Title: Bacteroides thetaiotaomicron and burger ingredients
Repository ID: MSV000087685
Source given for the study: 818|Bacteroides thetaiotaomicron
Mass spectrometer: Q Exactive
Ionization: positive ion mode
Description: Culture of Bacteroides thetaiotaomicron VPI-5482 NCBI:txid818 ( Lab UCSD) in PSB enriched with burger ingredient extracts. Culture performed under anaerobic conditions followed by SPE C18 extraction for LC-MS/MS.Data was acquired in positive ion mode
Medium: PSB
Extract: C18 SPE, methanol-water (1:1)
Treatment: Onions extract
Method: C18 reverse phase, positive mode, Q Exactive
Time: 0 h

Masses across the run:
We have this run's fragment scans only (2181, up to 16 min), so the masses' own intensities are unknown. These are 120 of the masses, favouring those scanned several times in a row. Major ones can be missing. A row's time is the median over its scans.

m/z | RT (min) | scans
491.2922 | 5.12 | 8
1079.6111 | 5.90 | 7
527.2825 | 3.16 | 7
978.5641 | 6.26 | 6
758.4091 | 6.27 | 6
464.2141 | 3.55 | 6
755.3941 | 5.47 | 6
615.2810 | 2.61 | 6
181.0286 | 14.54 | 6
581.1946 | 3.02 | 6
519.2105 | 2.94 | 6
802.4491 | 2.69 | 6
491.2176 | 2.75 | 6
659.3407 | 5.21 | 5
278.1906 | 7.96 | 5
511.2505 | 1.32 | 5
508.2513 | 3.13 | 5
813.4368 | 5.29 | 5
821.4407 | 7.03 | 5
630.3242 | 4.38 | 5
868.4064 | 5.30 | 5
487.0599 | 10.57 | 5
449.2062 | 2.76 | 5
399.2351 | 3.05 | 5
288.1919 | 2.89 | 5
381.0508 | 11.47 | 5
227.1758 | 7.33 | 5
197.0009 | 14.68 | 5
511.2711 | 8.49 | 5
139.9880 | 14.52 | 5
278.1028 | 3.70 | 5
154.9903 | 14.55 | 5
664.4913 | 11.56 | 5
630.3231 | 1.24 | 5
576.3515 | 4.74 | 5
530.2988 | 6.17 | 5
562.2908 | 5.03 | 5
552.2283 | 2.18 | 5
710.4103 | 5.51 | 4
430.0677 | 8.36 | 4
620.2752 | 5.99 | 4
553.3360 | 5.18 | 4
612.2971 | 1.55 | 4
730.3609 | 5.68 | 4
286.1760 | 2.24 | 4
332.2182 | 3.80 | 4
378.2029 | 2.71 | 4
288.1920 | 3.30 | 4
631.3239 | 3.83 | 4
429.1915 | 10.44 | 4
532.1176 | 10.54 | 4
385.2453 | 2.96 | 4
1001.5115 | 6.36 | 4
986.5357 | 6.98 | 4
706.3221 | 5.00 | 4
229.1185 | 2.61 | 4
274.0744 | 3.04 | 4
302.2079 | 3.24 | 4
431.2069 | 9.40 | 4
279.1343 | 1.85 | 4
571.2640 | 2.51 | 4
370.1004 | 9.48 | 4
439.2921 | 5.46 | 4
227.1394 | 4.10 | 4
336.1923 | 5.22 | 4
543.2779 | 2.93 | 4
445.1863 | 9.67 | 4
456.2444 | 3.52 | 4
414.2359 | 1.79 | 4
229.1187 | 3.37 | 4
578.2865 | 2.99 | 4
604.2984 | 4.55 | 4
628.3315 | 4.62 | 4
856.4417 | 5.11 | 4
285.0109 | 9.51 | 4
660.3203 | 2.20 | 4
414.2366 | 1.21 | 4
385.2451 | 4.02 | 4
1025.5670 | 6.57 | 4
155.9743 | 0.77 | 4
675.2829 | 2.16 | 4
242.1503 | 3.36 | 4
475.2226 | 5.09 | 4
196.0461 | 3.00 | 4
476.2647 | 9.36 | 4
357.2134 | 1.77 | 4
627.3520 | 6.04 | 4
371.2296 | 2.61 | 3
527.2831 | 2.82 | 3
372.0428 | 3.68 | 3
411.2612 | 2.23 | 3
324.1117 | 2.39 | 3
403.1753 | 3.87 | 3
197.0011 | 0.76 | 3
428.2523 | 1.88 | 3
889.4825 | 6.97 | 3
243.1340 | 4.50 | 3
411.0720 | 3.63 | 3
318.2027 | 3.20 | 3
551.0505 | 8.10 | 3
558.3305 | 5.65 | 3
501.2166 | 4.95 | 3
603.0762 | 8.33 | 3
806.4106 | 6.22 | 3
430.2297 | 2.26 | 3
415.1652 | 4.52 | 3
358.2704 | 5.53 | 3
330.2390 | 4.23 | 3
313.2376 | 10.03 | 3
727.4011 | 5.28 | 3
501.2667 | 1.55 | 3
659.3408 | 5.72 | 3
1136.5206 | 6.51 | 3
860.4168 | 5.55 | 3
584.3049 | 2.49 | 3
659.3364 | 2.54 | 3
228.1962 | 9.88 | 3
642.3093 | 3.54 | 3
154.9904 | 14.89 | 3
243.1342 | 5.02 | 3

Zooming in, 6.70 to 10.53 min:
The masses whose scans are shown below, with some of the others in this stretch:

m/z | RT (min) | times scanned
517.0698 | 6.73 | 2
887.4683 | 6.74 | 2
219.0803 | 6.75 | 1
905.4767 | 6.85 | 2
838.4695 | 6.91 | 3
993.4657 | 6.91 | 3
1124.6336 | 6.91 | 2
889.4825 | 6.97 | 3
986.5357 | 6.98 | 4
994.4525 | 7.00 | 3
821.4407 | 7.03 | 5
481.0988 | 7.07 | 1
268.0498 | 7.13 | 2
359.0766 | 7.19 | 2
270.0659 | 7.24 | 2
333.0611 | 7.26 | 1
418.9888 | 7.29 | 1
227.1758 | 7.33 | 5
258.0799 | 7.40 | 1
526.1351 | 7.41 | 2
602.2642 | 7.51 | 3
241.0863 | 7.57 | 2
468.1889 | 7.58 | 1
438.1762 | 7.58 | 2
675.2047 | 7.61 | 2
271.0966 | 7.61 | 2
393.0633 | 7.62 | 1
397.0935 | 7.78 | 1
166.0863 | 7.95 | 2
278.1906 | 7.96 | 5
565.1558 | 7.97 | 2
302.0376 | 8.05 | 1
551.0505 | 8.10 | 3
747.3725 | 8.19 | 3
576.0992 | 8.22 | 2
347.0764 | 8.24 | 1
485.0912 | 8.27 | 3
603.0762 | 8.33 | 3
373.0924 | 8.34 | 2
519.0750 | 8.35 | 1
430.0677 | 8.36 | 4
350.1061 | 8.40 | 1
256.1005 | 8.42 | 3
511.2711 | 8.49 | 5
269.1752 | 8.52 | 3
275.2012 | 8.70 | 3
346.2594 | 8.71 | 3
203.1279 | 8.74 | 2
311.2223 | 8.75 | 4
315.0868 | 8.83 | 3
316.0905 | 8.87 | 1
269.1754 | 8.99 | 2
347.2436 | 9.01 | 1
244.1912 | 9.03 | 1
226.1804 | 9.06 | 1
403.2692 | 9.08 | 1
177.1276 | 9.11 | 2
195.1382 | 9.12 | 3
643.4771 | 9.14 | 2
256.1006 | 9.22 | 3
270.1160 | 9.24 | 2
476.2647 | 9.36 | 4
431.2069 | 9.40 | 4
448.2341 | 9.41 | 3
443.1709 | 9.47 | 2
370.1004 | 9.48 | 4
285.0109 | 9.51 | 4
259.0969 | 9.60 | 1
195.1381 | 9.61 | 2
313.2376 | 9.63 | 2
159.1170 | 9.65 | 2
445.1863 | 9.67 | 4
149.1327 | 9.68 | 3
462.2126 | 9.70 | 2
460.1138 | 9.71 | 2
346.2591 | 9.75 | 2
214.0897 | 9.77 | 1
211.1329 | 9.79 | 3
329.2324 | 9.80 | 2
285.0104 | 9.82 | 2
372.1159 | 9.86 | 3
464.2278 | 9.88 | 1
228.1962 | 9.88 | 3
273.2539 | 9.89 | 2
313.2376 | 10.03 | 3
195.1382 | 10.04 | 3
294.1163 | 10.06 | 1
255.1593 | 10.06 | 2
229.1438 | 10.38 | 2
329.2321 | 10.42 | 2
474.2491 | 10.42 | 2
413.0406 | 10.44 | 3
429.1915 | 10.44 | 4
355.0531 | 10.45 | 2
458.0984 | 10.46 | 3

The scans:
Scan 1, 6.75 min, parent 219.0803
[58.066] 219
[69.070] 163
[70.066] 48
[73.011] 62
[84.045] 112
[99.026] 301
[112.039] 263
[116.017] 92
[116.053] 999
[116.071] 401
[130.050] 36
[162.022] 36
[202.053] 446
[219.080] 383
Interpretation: Composition C8H15N2O3S+; not identified further. Confidence 1.00. Likely class: Carboxylic acids and derivatives.
Assigned peaks:
- m/z 219.080 C8H15N2O3S+ (precursor)
- m/z 202.053 C8H12NO3S+ loss of NH3
- m/z 116.071 C5H10NO2+
- m/z 116.053 C5H10NS+
- m/z 116.017 C4H6NOS+
- m/z 112.039 C5H6NO2+
- m/z 99.026 C5H7S+
- m/z 84.045 C4H6NO+
- m/z 73.011 C3H5S+
- m/z 70.066 C4H8N+
- m/z 69.070 C5H9+
- m/z 58.066 C3H8N+

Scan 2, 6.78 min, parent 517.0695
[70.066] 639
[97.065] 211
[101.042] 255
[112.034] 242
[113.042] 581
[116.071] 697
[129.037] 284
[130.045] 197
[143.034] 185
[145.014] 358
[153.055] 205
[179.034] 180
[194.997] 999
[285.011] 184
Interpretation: Low-mass fragments fit 153.055 C8H9O3+, 143.034 C6H7O4+, 116.071 C5H10NO2+, 97.065 C6H9O+, 70.066 C4H8N+. Commonly read as 70.066 (proline immonium), though other structures fit. No confident formula. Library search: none.

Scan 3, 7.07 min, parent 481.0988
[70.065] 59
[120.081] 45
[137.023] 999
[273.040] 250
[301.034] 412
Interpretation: Likely formula C21H20O13 ([M+H]+, ion C21H21O13+). Confidence 0.90.
Assigned peaks:
- m/z 301.034 C15H9O7+
- m/z 273.040 C14H9O6+
- m/z 137.023 C7H5O3+

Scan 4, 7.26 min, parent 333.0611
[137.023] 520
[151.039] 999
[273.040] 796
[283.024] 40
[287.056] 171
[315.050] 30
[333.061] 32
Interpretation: Composition C16H13O8+; not identified further. Confidence 1.00.
Chance of each structure for C16H12O8 [M+H]+:
- COC(=O)C12Oc3cccc(O)c3C(=O)C1=C(O)OC=C(C)C2=O, p=0.36
- Xanthepinone, COC(=O)C1(O)C(=O)C(C)=COc2oc3cccc(O)c3c(=O)c21, p=0.09
- COC1(C(=O)c2ccc(O)c(O)c2)Oc2cc(O)cc(O)c2C1=O, p=0.07
- COC(=O)C1=C(O)C2(OC=C(C)C2=O)C(=O)c2c(O)cccc2O1, p=0.05
- none of these, p=0.43
Assigned peaks:
- m/z 333.061 C16H13O8+ (precursor)
- m/z 287.056 C15H11O6+ loss of CH2O2
- m/z 273.040 C14H9O6+ loss of C2H4O2
- m/z 151.039 C8H7O3+
- m/z 137.023 C7H5O3+

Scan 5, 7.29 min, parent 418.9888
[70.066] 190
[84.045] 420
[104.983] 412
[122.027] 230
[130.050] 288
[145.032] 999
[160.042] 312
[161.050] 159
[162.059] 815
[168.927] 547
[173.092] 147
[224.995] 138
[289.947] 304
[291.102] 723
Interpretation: Mass differences fit C5H7NO3 to 289.947. Low-mass fragments fit 173.092 C7H13N2O3+, 130.050 C5H8NO3+, 84.045 C4H6NO+, 70.066 C4H8N+. Commonly read as 84.045 (glutamate or glutamine fragment), 70.066 (proline immonium), though other structures fit. No confident formula. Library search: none.

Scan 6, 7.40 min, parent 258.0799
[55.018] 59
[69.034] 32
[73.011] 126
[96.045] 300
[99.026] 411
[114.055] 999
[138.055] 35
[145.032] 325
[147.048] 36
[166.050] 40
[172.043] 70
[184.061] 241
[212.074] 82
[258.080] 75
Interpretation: Tentative composition C11H16NO4S+. Confidence 0.72. Likely class: Carboxylic acids and derivatives.
Assigned peaks:
- m/z 258.080 C11H16NO4S+ (precursor)
- m/z 212.074 C10H14NO2S+ loss of CH2O2
- m/z 184.061 C8H10NO4+ loss of C3H6S
- m/z 172.043 C7H10NO2S+ loss of C4H6O2
- m/z 166.050 C8H8NO3+ loss of C3H8OS
- m/z 145.032 C6H9O2S+
- m/z 114.055 C5H8NO2+
- m/z 99.026 C5H7S+
- m/z 96.045 C5H6NO+
- m/z 73.011 C3H5S+
- m/z 55.018 C3H3O+

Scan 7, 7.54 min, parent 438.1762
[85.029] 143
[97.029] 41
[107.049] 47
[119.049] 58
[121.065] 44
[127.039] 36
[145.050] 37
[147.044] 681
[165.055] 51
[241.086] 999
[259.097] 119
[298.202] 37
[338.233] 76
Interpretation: Likely formula C21H24O9 ([M+NH4]+, ion C21H28NO9+). Confidence 1.00. Likely class: Stilbenes.
Assigned peaks:
- m/z 259.097 C15H15O4+
- m/z 241.086 C15H13O3+
- m/z 165.055 C9H9O3+
- m/z 147.044 C9H7O2+
- m/z 121.065 C8H9O+
- m/z 119.049 C8H7O+
- m/z 107.049 C7H7O+
- m/z 97.029 C5H5O2+
- m/z 85.029 C4H5O2+

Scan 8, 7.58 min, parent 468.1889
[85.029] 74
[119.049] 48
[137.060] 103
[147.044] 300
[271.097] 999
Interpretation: Likely formula C22H26O10 ([M+NH4]+, ion C22H30NO10+). Confidence 0.96.
Chance of each structure for C22H26O10 [M+NH4]+:
- COc1cc(CCc2cccc(O)c2C(=O)O)ccc1OC1OC(CO)C(O)C(O)C1O (in silico), p=0.10
- COc1cc(CCc2cccc(OC3OC(CO)C(O)C(O)C3O)c2C(=O)O)ccc1O (in silico), p=0.07
- none of these, p=0.83
Assigned peaks:
- m/z 271.097 C16H15O4+
- m/z 147.044 C9H7O2+
- m/z 137.060 C8H9O2+
- m/z 119.049 C8H7O+
- m/z 85.029 C4H5O2+

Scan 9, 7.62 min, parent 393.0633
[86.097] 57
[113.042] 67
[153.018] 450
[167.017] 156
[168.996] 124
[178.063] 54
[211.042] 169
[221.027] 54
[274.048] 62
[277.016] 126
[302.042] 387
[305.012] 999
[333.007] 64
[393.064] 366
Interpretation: Low-mass fragments fit 86.097 C5H12N+. Candidate ion formulas, none certain: C10H21N2O10S2+, score 0.19. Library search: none.

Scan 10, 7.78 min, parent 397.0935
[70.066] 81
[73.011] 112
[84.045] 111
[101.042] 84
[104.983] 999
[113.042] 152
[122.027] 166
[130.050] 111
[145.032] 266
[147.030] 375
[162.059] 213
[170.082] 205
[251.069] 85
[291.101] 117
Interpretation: Low-mass fragments fit 170.082 C8H12NO3+, 130.050 C5H8NO3+, 84.045 C4H6NO+, 70.066 C4H8N+. No confident formula. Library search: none.

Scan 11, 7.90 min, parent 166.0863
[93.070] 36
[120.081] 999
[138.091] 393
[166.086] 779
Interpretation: Composition C9H12NO2+; not identified further. Confidence 1.00. Likely class: Carboxylic acids and derivatives.
Assigned peaks:
- m/z 166.086 C9H12NO2+ (precursor)
- m/z 138.091 C8H12NO+ loss of CO
- m/z 120.081 C8H10N+ loss of CH2O2

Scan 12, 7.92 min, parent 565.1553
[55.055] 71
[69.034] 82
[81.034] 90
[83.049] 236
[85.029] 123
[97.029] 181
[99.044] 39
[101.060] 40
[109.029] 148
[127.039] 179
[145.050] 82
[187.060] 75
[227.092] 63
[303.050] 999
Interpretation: Composition C26H29O14+; not identified further. Confidence 1.00. Likely class: Flavonoids.
Assigned peaks:
- m/z 303.050 C15H11O7+
- m/z 227.092 C11H15O5+
- m/z 187.060 C8H11O5+
- m/z 145.050 C6H9O4+
- m/z 127.039 C6H7O3+
- m/z 109.029 C6H5O2+
- m/z 101.060 C5H9O2+
- m/z 97.029 C5H5O2+
- m/z 85.029 C4H5O2+
- m/z 83.049 C5H7O+
- m/z 81.034 C5H5O+
- m/z 69.034 C4H5O+
- m/z 55.055 C4H7+

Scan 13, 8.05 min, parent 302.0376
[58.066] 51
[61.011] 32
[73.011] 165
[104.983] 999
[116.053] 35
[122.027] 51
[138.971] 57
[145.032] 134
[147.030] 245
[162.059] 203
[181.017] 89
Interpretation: Low-mass fragments fit 58.066 C3H8N+. No confident formula. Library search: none.

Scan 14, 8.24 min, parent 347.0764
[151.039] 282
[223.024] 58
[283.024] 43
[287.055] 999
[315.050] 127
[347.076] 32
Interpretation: Composition C17H15O8+; not identified further. Confidence 1.00.
Assigned peaks:
- m/z 347.076 C17H15O8+ (precursor)
- m/z 315.050 C16H11O7+ loss of CH4O
- m/z 287.055 C15H11O6+ loss of C2H4O2
- m/z 223.024 C10H7O6+
- m/z 151.039 C8H7O3+

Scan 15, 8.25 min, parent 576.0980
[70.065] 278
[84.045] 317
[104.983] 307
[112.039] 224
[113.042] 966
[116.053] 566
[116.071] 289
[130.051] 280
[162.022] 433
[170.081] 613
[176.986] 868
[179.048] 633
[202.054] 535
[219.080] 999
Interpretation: Low-mass fragments fit 170.081 C8H12NO3+, 116.071 C5H10NO2+, 112.039 C5H6NO2+, 84.045 C4H6NO+, 70.065 C4H8N+. Commonly read as 84.045 (glutamate or glutamine fragment), 70.065 (proline immonium), though other structures fit. No confident formula. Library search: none.

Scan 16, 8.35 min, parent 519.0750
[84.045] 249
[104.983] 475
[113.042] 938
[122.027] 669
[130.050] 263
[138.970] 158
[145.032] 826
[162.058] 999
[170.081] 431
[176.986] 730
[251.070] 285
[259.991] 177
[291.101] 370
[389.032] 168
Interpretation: Low-mass fragments fit 170.081 C8H12NO3+, 130.050 C5H8NO3+, 84.045 C4H6NO+. Commonly read as 84.045 (glutamate or glutamine fragment), though other structures fit. No confident formula. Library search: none.

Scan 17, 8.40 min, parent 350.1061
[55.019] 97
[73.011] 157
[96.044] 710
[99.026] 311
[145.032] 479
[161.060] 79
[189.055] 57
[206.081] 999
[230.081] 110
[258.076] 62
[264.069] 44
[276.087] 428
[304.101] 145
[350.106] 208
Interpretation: Likely formula C17H19NO5S ([M+H]+, ion C17H20NO5S+). Confidence 0.70.
Chance of each structure for C17H19NO5S [M+H]+:
- C=CCSCC(NCc1cc(=O)oc2c(C)c(O)ccc12)C(=O)O (in silico), p=0.11
- none of these, p=0.89
Assigned peaks:
- m/z 350.106 C17H20NO5S+ (precursor)
- m/z 304.101 C16H18NO3S+ loss of CH2O2
- m/z 276.087 C14H14NO5+ loss of C3H6S
- m/z 264.069 C13H14NO3S+ loss of C4H6O2
- m/z 258.076 C14H12NO4+ loss of C3H8OS
- m/z 230.081 C13H12NO3+
- m/z 206.081 C11H12NO3+
- m/z 189.055 C11H9O3+
- m/z 161.060 C10H9O2+
- m/z 145.032 C6H9O2S+
- m/z 99.026 C5H7S+
- m/z 96.044 C5H6NO+
- m/z 73.011 C3H5S+
- m/z 55.019 C3H3O+

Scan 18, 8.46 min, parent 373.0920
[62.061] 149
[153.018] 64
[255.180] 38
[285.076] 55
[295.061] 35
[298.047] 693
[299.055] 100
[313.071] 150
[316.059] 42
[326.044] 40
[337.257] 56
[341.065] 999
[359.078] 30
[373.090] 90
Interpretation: Likely formula C19H16O8 ([M+H]+, ion C19H17O8+). Confidence 0.81.
Assigned peaks:
- m/z 373.090 C19H17O8+ (precursor)
- m/z 341.065 C18H13O7+ loss of CH4O
- m/z 313.071 C17H13O6+ loss of C2H4O2
- m/z 299.055 C16H11O6+ loss of C3H6O2
- m/z 298.047 C16H10O6+•
- m/z 285.076 C16H13O5+ loss of C3H4O3
- m/z 153.018 C7H5O4+

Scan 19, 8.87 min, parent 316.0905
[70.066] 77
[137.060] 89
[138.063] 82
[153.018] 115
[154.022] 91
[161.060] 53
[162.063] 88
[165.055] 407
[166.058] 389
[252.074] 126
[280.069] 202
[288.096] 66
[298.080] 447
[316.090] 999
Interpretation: Mass differences fit H2O to 298.080, CO to 288.096, 2 H2O to 280.069, CH2O2 + H2O to 252.074. Low-mass fragments fit 137.060 C8H9O2+, 70.066 C4H8N+. Commonly read as 70.066 (proline immonium), though other structures fit. Candidate ion formulas, none certain: C13H15N3NaO5+, score 0.16; C10H19KN3O6+, score 0.08. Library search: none.

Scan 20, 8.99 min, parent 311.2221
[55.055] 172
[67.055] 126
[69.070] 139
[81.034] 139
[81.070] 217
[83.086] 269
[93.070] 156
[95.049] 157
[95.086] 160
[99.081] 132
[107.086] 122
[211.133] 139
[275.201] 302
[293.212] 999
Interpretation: Composition C18H31O4+; not identified further. Confidence 1.00.
Assigned peaks:
- m/z 293.212 C18H29O3+ loss of H2O
- m/z 275.201 C18H27O2+ loss of 2 H2O
- m/z 211.133 C12H19O3+
- m/z 107.086 C8H11+
- m/z 99.081 C6H11O+
- m/z 95.086 C7H11+
- m/z 95.049 C6H7O+
- m/z 93.070 C7H9+
- m/z 83.086 C6H11+
- m/z 81.070 C6H9+
- m/z 81.034 C5H5O+
- m/z 69.070 C5H9+
- m/z 67.055 C5H7+
- m/z 55.055 C4H7+

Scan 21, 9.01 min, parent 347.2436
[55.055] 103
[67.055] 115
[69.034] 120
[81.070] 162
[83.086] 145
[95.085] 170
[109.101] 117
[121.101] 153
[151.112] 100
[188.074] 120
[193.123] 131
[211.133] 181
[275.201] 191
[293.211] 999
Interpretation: Likely formula C18H34O6 ([M+H]+, ion C18H35O6+). Confidence 0.96.
Assigned peaks:
- m/z 293.211 C18H29O3+ loss of 3 H2O
- m/z 275.201 C18H27O2+
- m/z 151.112 C10H15O+
- m/z 121.101 C9H13+
- m/z 109.101 C8H13+
- m/z 95.085 C7H11+
- m/z 83.086 C6H11+
- m/z 81.070 C6H9+
- m/z 69.034 C4H5O+
- m/z 67.055 C5H7+
- m/z 55.055 C4H7+

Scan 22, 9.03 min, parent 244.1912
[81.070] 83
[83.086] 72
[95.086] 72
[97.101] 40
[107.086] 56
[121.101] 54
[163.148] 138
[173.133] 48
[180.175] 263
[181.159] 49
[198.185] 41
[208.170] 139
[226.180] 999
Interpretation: Likely formula C13H25NO3 ([M+H]+, ion C13H26NO3+). Confidence 0.99. Likely class: Fatty Acyls.
Chance of each structure for C13H25NO3 [M+H]+:
- 13-amino-13-oxotridecanoic acid, NC(=O)CCCCCCCCCCCC(=O)O (in silico), p=0.21
- none of these, p=0.79
Assigned peaks:
- m/z 226.180 C13H24NO2+ loss of H2O
- m/z 208.170 C13H22NO+ loss of 2 H2O
- m/z 198.185 C12H24NO+ loss of CH2O2
- m/z 181.159 C12H21O+ loss of CH5NO2
- m/z 180.175 C12H22N+ loss of CH2O2 + H2O
- m/z 173.133 C13H17+
- m/z 163.148 C12H19+
- m/z 121.101 C9H13+
- m/z 107.086 C8H11+
- m/z 97.101 C7H13+
- m/z 95.086 C7H11+
- m/z 83.086 C6H11+
- m/z 81.070 C6H9+

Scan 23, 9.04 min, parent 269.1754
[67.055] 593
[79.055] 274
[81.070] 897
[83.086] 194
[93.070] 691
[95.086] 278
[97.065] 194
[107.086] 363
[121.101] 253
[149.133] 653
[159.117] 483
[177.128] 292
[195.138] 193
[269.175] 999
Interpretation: Composition C15H25O4+; not identified further. Confidence 1.00.
Assigned peaks:
- m/z 269.175 C15H25O4+ (precursor)
- m/z 195.138 C12H19O2+ loss of C3H6O2
- m/z 177.128 C12H17O+ loss of C3H8O3
- m/z 159.117 C12H15+
- m/z 149.133 C11H17+
- m/z 121.101 C9H13+
- m/z 107.086 C8H11+
- m/z 97.065 C6H9O+
- m/z 95.086 C7H11+
- m/z 93.070 C7H9+
- m/z 83.086 C6H11+
- m/z 81.070 C6H9+
- m/z 79.055 C6H7+
- m/z 67.055 C5H7+

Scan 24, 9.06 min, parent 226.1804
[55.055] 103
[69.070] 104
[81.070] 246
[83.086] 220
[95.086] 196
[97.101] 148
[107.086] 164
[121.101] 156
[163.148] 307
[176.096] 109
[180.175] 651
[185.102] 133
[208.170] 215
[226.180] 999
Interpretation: Elutes with scan 22, and together they fit one molecule, C13H25NO3, as [M+H]+ there and [M+H-H2O]+ here. The ion is then C13H24NO2+.
Assigned peaks:
- m/z 226.180 C13H24NO2+ (precursor)
- m/z 180.175 C12H22N+ loss of CH2O2
- m/z 163.148 C12H19+ loss of CH5NO2
- m/z 121.101 C9H13+
- m/z 107.086 C8H11+
- m/z 97.101 C7H13+
- m/z 95.086 C7H11+
- m/z 83.086 C6H11+
- m/z 81.070 C6H9+
- m/z 69.070 C5H9+
- m/z 55.055 C4H7+

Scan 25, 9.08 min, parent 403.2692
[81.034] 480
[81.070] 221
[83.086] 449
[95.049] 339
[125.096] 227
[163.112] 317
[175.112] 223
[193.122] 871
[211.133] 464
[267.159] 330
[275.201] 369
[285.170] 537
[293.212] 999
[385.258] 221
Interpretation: A weak lead: MG 18:2;O3, C21H38O7, [M+H]+. Confidence 0.86.
Assigned peaks:
- m/z 385.258 C21H37O6+ loss of H2O
- m/z 293.212 C18H29O3+
- m/z 285.170 C15H25O5+
- m/z 275.201 C18H27O2+
- m/z 211.133 C12H19O3+
- m/z 193.122 C12H17O2+
- m/z 175.112 C12H15O+
- m/z 163.112 C11H15O+
- m/z 125.096 C8H13O+
- m/z 95.049 C6H7O+
- m/z 83.086 C6H11+
- m/z 81.070 C6H9+
- m/z 81.034 C5H5O+

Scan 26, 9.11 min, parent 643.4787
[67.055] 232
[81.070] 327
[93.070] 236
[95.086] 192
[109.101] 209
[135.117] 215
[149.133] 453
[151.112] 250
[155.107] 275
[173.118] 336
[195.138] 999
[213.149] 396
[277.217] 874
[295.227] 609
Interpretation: Composition C36H67O9+; not identified further. This ion alone may not settle the call. Confidence 0.93.
Assigned peaks:
- m/z 295.227 C18H31O3+
- m/z 277.217 C18H29O2+
- m/z 213.149 C12H21O3+
- m/z 195.138 C12H19O2+
- m/z 173.118 C9H17O3+
- m/z 155.107 C9H15O2+
- m/z 151.112 C10H15O+
- m/z 149.133 C11H17+
- m/z 135.117 C10H15+
- m/z 109.101 C8H13+
- m/z 95.086 C7H11+
- m/z 93.070 C7H9+
- m/z 81.070 C6H9+
- m/z 67.055 C5H7+

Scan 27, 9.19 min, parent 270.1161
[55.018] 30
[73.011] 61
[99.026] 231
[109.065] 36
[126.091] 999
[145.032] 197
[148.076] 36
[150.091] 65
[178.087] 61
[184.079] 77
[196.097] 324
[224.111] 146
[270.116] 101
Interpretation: Likely formula C13H19NO3S ([M+H]+, ion C13H20NO3S+). Confidence 0.82. Likely class: Carboxylic acids and derivatives.
Assigned peaks:
- m/z 270.116 C13H20NO3S+ (precursor)
- m/z 224.111 C12H18NOS+ loss of CH2O2
- m/z 196.097 C10H14NO3+ loss of C3H6S
- m/z 184.079 C9H14NOS+ loss of C4H6O2
- m/z 178.087 C10H12NO2+ loss of C3H8OS
- m/z 150.091 C9H12NO+
- m/z 145.032 C6H9O2S+
- m/z 126.091 C7H12NO+
- m/z 99.026 C5H7S+
- m/z 73.011 C3H5S+

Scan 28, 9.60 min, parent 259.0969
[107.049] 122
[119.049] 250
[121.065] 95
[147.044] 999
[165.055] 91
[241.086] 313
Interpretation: Composition C15H15O4+; not identified further. Confidence 1.00. Likely class: Stilbenes.
Assigned peaks:
- m/z 241.086 C15H13O3+ loss of H2O
- m/z 165.055 C9H9O3+ loss of C6H6O
- m/z 147.044 C9H7O2+
- m/z 121.065 C8H9O+
- m/z 119.049 C8H7O+
- m/z 107.049 C7H7O+

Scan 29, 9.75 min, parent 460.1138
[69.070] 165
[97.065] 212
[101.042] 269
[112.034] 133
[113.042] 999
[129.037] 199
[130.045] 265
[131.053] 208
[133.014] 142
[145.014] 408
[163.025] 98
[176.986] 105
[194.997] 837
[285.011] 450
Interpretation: Low-mass fragments fit 97.065 C6H9O+, 69.070 C5H9+. No confident formula. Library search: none.

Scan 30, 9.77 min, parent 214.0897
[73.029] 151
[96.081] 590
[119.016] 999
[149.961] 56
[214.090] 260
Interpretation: Likely formula C10H15NO2S ([M+H]+, ion C10H16NO2S+). Confidence 0.84. Likely class: Carboxylic acids and derivatives.
Chance of each structure for C10H15NO2S [M+H]+:
- CSCC(C(=O)O)n1c(C)ccc1C (in silico), p=0.12
- none of these, p=0.88
Assigned peaks:
- m/z 214.090 C10H16NO2S+ (precursor)
- m/z 119.016 C4H7O2S+ loss of C6H9N
- m/z 96.081 C6H10N+
- m/z 73.029 C3H5O2+

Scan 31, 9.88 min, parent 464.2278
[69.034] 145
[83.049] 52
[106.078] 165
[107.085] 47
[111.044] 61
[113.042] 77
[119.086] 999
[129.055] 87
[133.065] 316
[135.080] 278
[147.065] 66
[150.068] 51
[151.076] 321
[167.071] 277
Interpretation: Likely formula C24H30O8 ([M+NH4]+, ion C24H34NO8+). Confidence 0.92.
Chance of each structure for C24H30O8 [M+NH4]+:
- COc1ccc(C2OCC3OC(c4ccc(C)c(C)c4)OC(C(O)CO)C3O2)cc1OC, p=0.16
- COc1ccc(C2OC3COC(c4ccc(C)c(C)c4)OC3C(C(O)CO)O2)cc1OC, p=0.03
- none of these, p=0.81
Assigned peaks:
- m/z 167.071 C9H11O3+
- m/z 151.076 C9H11O2+
- m/z 147.065 C6H11O4+
- m/z 135.080 C9H11O+
- m/z 133.065 C9H9O+
- m/z 129.055 C6H9O3+
- m/z 119.086 C9H11+
- m/z 111.044 C6H7O2+
- m/z 107.085 C8H11+
- m/z 106.078 C8H10+•
- m/z 83.049 C5H7O+
- m/z 69.034 C4H5O+

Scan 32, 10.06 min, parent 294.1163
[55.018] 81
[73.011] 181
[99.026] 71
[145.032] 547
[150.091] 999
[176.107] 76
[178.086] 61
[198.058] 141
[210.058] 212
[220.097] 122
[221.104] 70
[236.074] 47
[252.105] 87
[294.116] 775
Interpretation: Best formula C15H19NO3S as [M+H]+; not identified further.
Assigned peaks:
- m/z 294.116 C15H20NO3S+ (precursor)
- m/z 252.105 C13H18NO2S+ loss of C2H2O
- m/z 236.074 C12H14NO2S+ loss of C3H6O
- m/z 220.097 C12H14NO3+ loss of C3H6S
- m/z 210.058 C10H12NO2S+ loss of C5H8O
- m/z 198.058 C9H12NO2S+ loss of C6H8O
- m/z 178.086 C10H12NO2+
- m/z 176.107 C11H14NO+
- m/z 150.091 C9H12NO+
- m/z 145.032 C6H9O2S+
- m/z 99.026 C5H7S+
- m/z 73.011 C3H5S+
- m/z 55.018 C3H3O+

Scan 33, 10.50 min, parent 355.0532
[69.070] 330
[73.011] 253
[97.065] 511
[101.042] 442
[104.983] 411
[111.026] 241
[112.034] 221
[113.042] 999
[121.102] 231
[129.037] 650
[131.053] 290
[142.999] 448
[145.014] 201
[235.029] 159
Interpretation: Candidate ion formulas, none certain: C13H15N4O4S2+, score 0.65. The first would be C13H14N4O4S2 as [M+H]+. Assuming C13H15N4O4S2+: fragment formulas: 235.029 C9H7N4O2S+, 142.999 C6H7S2+, 131.053 C6H11OS+, 129.037 C6H9OS+, 121.102 C9H13+, 113.042 C6H9S+, 111.026 C6H7S+, 104.983 C3H5S2+, 101.042 C5H9S+, 97.065 C6H9O+, 73.011 C3H5S+, 69.070 C5H9+. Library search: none.

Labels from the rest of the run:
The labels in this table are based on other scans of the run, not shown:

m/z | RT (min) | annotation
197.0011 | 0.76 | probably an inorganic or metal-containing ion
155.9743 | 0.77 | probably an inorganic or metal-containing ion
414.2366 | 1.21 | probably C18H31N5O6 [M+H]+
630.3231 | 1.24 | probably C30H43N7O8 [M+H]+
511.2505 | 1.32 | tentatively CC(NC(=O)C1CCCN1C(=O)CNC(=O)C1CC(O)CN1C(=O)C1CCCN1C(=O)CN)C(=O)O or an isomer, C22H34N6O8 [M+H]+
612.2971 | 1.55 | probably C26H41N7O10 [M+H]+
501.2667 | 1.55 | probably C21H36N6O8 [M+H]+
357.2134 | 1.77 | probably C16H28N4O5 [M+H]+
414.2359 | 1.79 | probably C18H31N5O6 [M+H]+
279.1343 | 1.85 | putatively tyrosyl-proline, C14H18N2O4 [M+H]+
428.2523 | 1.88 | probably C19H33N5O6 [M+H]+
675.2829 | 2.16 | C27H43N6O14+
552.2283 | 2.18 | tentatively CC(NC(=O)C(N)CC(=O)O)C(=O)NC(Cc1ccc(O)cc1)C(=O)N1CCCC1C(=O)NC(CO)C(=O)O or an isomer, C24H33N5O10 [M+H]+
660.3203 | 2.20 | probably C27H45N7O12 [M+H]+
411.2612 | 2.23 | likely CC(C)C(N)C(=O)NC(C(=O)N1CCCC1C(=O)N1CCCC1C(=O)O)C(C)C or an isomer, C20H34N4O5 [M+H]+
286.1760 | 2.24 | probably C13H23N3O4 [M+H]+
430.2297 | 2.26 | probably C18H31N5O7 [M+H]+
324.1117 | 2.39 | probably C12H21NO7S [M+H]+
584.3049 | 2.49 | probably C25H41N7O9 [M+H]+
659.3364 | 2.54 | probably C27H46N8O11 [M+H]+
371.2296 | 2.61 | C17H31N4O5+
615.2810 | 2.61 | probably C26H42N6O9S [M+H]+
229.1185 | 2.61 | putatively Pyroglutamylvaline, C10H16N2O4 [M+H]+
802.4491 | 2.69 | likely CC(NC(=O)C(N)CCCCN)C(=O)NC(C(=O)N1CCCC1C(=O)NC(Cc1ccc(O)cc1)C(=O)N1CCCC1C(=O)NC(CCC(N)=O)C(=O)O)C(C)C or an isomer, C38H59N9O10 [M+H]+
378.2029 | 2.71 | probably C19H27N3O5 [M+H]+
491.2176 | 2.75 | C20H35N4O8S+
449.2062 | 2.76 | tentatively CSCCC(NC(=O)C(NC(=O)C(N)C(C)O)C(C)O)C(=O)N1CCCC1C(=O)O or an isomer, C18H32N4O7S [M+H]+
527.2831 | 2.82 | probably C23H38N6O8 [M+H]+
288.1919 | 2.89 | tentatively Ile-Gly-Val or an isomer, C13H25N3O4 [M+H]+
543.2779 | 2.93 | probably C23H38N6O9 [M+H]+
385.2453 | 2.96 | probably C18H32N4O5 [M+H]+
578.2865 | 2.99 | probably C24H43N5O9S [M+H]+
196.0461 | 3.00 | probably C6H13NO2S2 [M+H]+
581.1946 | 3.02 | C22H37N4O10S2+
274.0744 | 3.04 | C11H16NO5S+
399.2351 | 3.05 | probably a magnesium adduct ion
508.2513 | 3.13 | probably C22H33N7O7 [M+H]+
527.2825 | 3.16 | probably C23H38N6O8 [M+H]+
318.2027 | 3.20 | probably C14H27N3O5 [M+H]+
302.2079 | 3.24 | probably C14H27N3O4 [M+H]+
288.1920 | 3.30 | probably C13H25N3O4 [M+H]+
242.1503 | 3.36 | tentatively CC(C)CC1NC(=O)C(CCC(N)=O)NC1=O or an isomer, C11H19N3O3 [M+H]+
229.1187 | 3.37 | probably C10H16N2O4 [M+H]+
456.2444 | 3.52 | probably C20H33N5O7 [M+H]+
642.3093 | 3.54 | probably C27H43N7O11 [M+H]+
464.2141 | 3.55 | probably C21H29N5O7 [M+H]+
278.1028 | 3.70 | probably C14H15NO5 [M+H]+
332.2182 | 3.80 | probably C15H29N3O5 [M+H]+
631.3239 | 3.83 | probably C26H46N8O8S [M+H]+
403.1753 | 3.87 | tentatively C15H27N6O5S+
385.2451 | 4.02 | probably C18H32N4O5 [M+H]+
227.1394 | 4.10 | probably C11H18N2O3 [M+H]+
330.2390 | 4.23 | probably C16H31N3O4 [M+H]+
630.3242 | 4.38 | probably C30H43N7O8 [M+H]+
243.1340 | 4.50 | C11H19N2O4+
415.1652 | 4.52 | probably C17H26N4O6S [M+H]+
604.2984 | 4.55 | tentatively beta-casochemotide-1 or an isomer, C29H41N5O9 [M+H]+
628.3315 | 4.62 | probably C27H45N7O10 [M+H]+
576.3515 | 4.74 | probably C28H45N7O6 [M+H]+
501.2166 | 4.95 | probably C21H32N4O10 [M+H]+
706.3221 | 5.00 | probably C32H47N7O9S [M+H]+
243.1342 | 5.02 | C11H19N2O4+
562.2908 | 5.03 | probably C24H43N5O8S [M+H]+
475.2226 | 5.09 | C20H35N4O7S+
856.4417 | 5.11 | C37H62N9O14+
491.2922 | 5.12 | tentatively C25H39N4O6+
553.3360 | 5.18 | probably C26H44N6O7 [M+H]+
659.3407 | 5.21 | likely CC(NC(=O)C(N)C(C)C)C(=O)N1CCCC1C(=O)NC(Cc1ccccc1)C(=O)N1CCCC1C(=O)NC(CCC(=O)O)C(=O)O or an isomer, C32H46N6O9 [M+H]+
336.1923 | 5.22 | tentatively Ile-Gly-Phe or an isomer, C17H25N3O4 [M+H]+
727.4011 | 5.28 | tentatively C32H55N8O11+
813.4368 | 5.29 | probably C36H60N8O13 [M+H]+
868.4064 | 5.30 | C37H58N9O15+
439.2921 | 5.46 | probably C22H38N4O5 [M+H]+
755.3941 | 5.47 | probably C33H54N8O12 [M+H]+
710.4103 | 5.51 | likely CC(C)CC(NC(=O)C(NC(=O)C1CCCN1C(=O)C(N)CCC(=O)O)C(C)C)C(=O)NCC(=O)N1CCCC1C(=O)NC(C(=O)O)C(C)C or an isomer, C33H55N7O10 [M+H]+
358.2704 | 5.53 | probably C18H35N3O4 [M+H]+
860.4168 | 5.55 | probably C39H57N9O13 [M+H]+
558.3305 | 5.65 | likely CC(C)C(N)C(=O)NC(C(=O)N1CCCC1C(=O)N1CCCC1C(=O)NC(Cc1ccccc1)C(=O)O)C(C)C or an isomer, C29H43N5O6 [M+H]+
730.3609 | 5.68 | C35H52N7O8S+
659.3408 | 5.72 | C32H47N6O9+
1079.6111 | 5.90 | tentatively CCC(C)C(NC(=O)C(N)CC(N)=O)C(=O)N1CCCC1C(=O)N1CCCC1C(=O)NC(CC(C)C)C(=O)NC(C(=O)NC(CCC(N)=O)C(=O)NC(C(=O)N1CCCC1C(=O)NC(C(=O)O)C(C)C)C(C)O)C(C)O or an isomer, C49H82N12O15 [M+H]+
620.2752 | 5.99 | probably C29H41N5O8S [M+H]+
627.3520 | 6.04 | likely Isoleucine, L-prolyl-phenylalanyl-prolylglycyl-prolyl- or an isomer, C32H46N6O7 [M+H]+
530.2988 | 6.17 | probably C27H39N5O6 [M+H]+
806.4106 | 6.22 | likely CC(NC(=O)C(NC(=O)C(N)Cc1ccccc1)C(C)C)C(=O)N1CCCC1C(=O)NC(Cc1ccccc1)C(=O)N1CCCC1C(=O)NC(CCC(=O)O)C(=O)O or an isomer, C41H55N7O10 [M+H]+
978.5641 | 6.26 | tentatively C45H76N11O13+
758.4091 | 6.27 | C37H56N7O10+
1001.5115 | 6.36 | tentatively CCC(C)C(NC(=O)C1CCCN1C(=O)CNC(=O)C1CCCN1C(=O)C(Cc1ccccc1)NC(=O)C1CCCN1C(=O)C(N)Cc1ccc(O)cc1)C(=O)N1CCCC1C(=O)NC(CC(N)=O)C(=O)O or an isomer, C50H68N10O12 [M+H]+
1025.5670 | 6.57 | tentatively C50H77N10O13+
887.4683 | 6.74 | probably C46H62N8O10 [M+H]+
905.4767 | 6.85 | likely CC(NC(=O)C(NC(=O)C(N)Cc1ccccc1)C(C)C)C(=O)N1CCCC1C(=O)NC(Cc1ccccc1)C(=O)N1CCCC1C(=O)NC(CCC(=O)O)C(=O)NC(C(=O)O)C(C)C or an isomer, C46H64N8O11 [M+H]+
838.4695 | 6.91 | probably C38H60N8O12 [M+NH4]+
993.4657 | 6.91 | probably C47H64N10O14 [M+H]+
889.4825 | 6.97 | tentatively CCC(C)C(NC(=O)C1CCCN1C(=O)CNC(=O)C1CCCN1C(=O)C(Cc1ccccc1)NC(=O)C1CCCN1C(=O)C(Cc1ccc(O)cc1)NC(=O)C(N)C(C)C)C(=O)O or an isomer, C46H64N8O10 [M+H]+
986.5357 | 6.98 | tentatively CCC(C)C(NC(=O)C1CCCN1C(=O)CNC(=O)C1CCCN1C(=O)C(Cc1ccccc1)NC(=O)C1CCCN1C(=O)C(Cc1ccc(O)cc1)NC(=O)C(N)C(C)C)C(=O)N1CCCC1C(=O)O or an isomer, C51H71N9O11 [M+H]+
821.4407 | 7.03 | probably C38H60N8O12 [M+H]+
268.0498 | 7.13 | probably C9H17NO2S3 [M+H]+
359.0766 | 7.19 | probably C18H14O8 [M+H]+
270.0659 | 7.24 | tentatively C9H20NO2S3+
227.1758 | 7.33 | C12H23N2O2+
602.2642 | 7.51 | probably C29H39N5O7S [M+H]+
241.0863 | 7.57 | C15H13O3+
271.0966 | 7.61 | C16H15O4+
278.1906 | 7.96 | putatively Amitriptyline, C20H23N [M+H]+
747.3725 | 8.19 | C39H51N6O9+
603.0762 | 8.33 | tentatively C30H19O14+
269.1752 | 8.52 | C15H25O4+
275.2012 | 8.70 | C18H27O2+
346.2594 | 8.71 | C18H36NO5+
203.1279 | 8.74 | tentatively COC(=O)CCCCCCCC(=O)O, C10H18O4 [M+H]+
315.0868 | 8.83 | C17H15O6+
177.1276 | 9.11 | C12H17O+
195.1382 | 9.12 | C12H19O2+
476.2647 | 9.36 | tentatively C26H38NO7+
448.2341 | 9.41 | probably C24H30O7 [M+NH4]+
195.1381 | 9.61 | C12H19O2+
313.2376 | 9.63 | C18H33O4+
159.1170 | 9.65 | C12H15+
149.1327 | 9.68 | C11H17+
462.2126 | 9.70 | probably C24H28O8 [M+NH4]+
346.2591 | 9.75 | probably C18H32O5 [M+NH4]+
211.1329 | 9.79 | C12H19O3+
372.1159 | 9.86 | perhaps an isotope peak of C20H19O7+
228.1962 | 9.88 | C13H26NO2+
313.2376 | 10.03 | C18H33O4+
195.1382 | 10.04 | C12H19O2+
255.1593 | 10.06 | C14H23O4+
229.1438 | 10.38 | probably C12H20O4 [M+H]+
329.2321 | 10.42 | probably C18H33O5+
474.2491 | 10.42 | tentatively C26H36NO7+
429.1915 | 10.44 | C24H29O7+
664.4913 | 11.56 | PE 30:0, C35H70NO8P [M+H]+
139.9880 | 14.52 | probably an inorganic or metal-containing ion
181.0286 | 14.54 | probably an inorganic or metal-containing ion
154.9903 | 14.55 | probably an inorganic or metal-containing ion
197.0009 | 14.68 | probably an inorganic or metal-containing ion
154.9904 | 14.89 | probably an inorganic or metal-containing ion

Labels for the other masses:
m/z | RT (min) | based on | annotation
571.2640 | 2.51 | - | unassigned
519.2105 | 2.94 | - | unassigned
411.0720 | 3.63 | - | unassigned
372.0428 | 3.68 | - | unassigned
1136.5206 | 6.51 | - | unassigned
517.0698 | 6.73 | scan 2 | unassigned
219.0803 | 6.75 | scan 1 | C8H15N2O3S+
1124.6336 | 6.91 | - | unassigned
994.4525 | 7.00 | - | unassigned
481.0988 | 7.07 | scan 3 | probably C21H20O13 [M+H]+
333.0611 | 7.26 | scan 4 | C16H13O8+
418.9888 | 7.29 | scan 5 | unassigned
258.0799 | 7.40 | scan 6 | tentatively C11H16NO4S+
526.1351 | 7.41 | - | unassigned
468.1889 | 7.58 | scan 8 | probably C22H26O10 [M+NH4]+
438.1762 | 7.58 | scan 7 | probably C21H24O9 [M+NH4]+
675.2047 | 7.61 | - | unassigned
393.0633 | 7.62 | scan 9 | unassigned
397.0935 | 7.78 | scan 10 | unassigned
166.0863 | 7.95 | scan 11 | C9H12NO2+
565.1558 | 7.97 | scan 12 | C26H29O14+
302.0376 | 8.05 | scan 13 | unassigned
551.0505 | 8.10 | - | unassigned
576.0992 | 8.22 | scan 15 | unassigned
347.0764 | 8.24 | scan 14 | C17H15O8+
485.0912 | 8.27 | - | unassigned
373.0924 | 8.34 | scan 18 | probably C19H16O8 [M+H]+
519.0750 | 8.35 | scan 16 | unassigned
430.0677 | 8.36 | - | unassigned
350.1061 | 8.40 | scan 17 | probably C17H19NO5S [M+H]+
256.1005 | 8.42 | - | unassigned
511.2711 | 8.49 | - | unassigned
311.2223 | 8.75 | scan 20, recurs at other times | C18H31O4+ (perhaps background, or a peak's tail)
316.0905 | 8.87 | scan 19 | unassigned
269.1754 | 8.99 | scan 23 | C15H25O4+
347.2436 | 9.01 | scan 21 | probably C18H34O6 [M+H]+
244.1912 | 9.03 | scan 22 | probably C13H25NO3 [M+H]+
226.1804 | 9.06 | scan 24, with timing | probably [M+H-H2O]+ of the molecule that gives 244.1912 (C13H25NO3)
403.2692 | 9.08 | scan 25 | tentatively MG 18:2;O3, C21H38O7 [M+H]+
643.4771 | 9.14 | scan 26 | probably C36H67O9+
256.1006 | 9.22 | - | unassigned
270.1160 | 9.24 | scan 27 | probably C13H19NO3S [M+H]+
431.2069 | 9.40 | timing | probably [M+H]+ of the molecule that gives 448.2341 (C24H30O7)
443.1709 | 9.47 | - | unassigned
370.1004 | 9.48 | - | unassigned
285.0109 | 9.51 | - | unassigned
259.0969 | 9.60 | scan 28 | C15H15O4+
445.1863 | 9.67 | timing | probably [M+H]+ of the molecule that gives 462.2126 (C24H28O8)
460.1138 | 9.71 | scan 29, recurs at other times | unassigned (perhaps background, or a peak's tail)
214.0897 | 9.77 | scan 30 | probably C10H15NO2S [M+H]+
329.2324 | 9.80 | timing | probably [M+H]+ of the molecule that gives 346.2591 (C18H32O5)
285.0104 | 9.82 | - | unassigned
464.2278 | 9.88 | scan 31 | probably C24H30O8 [M+NH4]+
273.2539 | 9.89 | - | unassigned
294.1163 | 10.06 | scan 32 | probably C15H19NO3S [M+H]+
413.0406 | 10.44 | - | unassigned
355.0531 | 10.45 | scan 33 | unassigned
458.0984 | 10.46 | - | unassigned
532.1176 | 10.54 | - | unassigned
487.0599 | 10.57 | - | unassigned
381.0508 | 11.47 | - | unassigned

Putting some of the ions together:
- At 9.03 min, 2 masses probably come from one molecule, C13H25NO3: 244.1912 [M+H]+ and 226.1804 [M+H-H2O]+.
- At 9.41 min, 2 masses probably come from one molecule, C24H30O7: 448.2341 [M+NH4]+ and 431.2069 [M+H]+.
- At 9.70 min, 2 masses probably come from one molecule, C24H28O8: 462.2126 [M+NH4]+ and 445.1863 [M+H]+.
- At 9.75 min, 2 masses probably come from one molecule, C18H32O5: 346.2591 [M+NH4]+ and 329.2324 [M+H]+.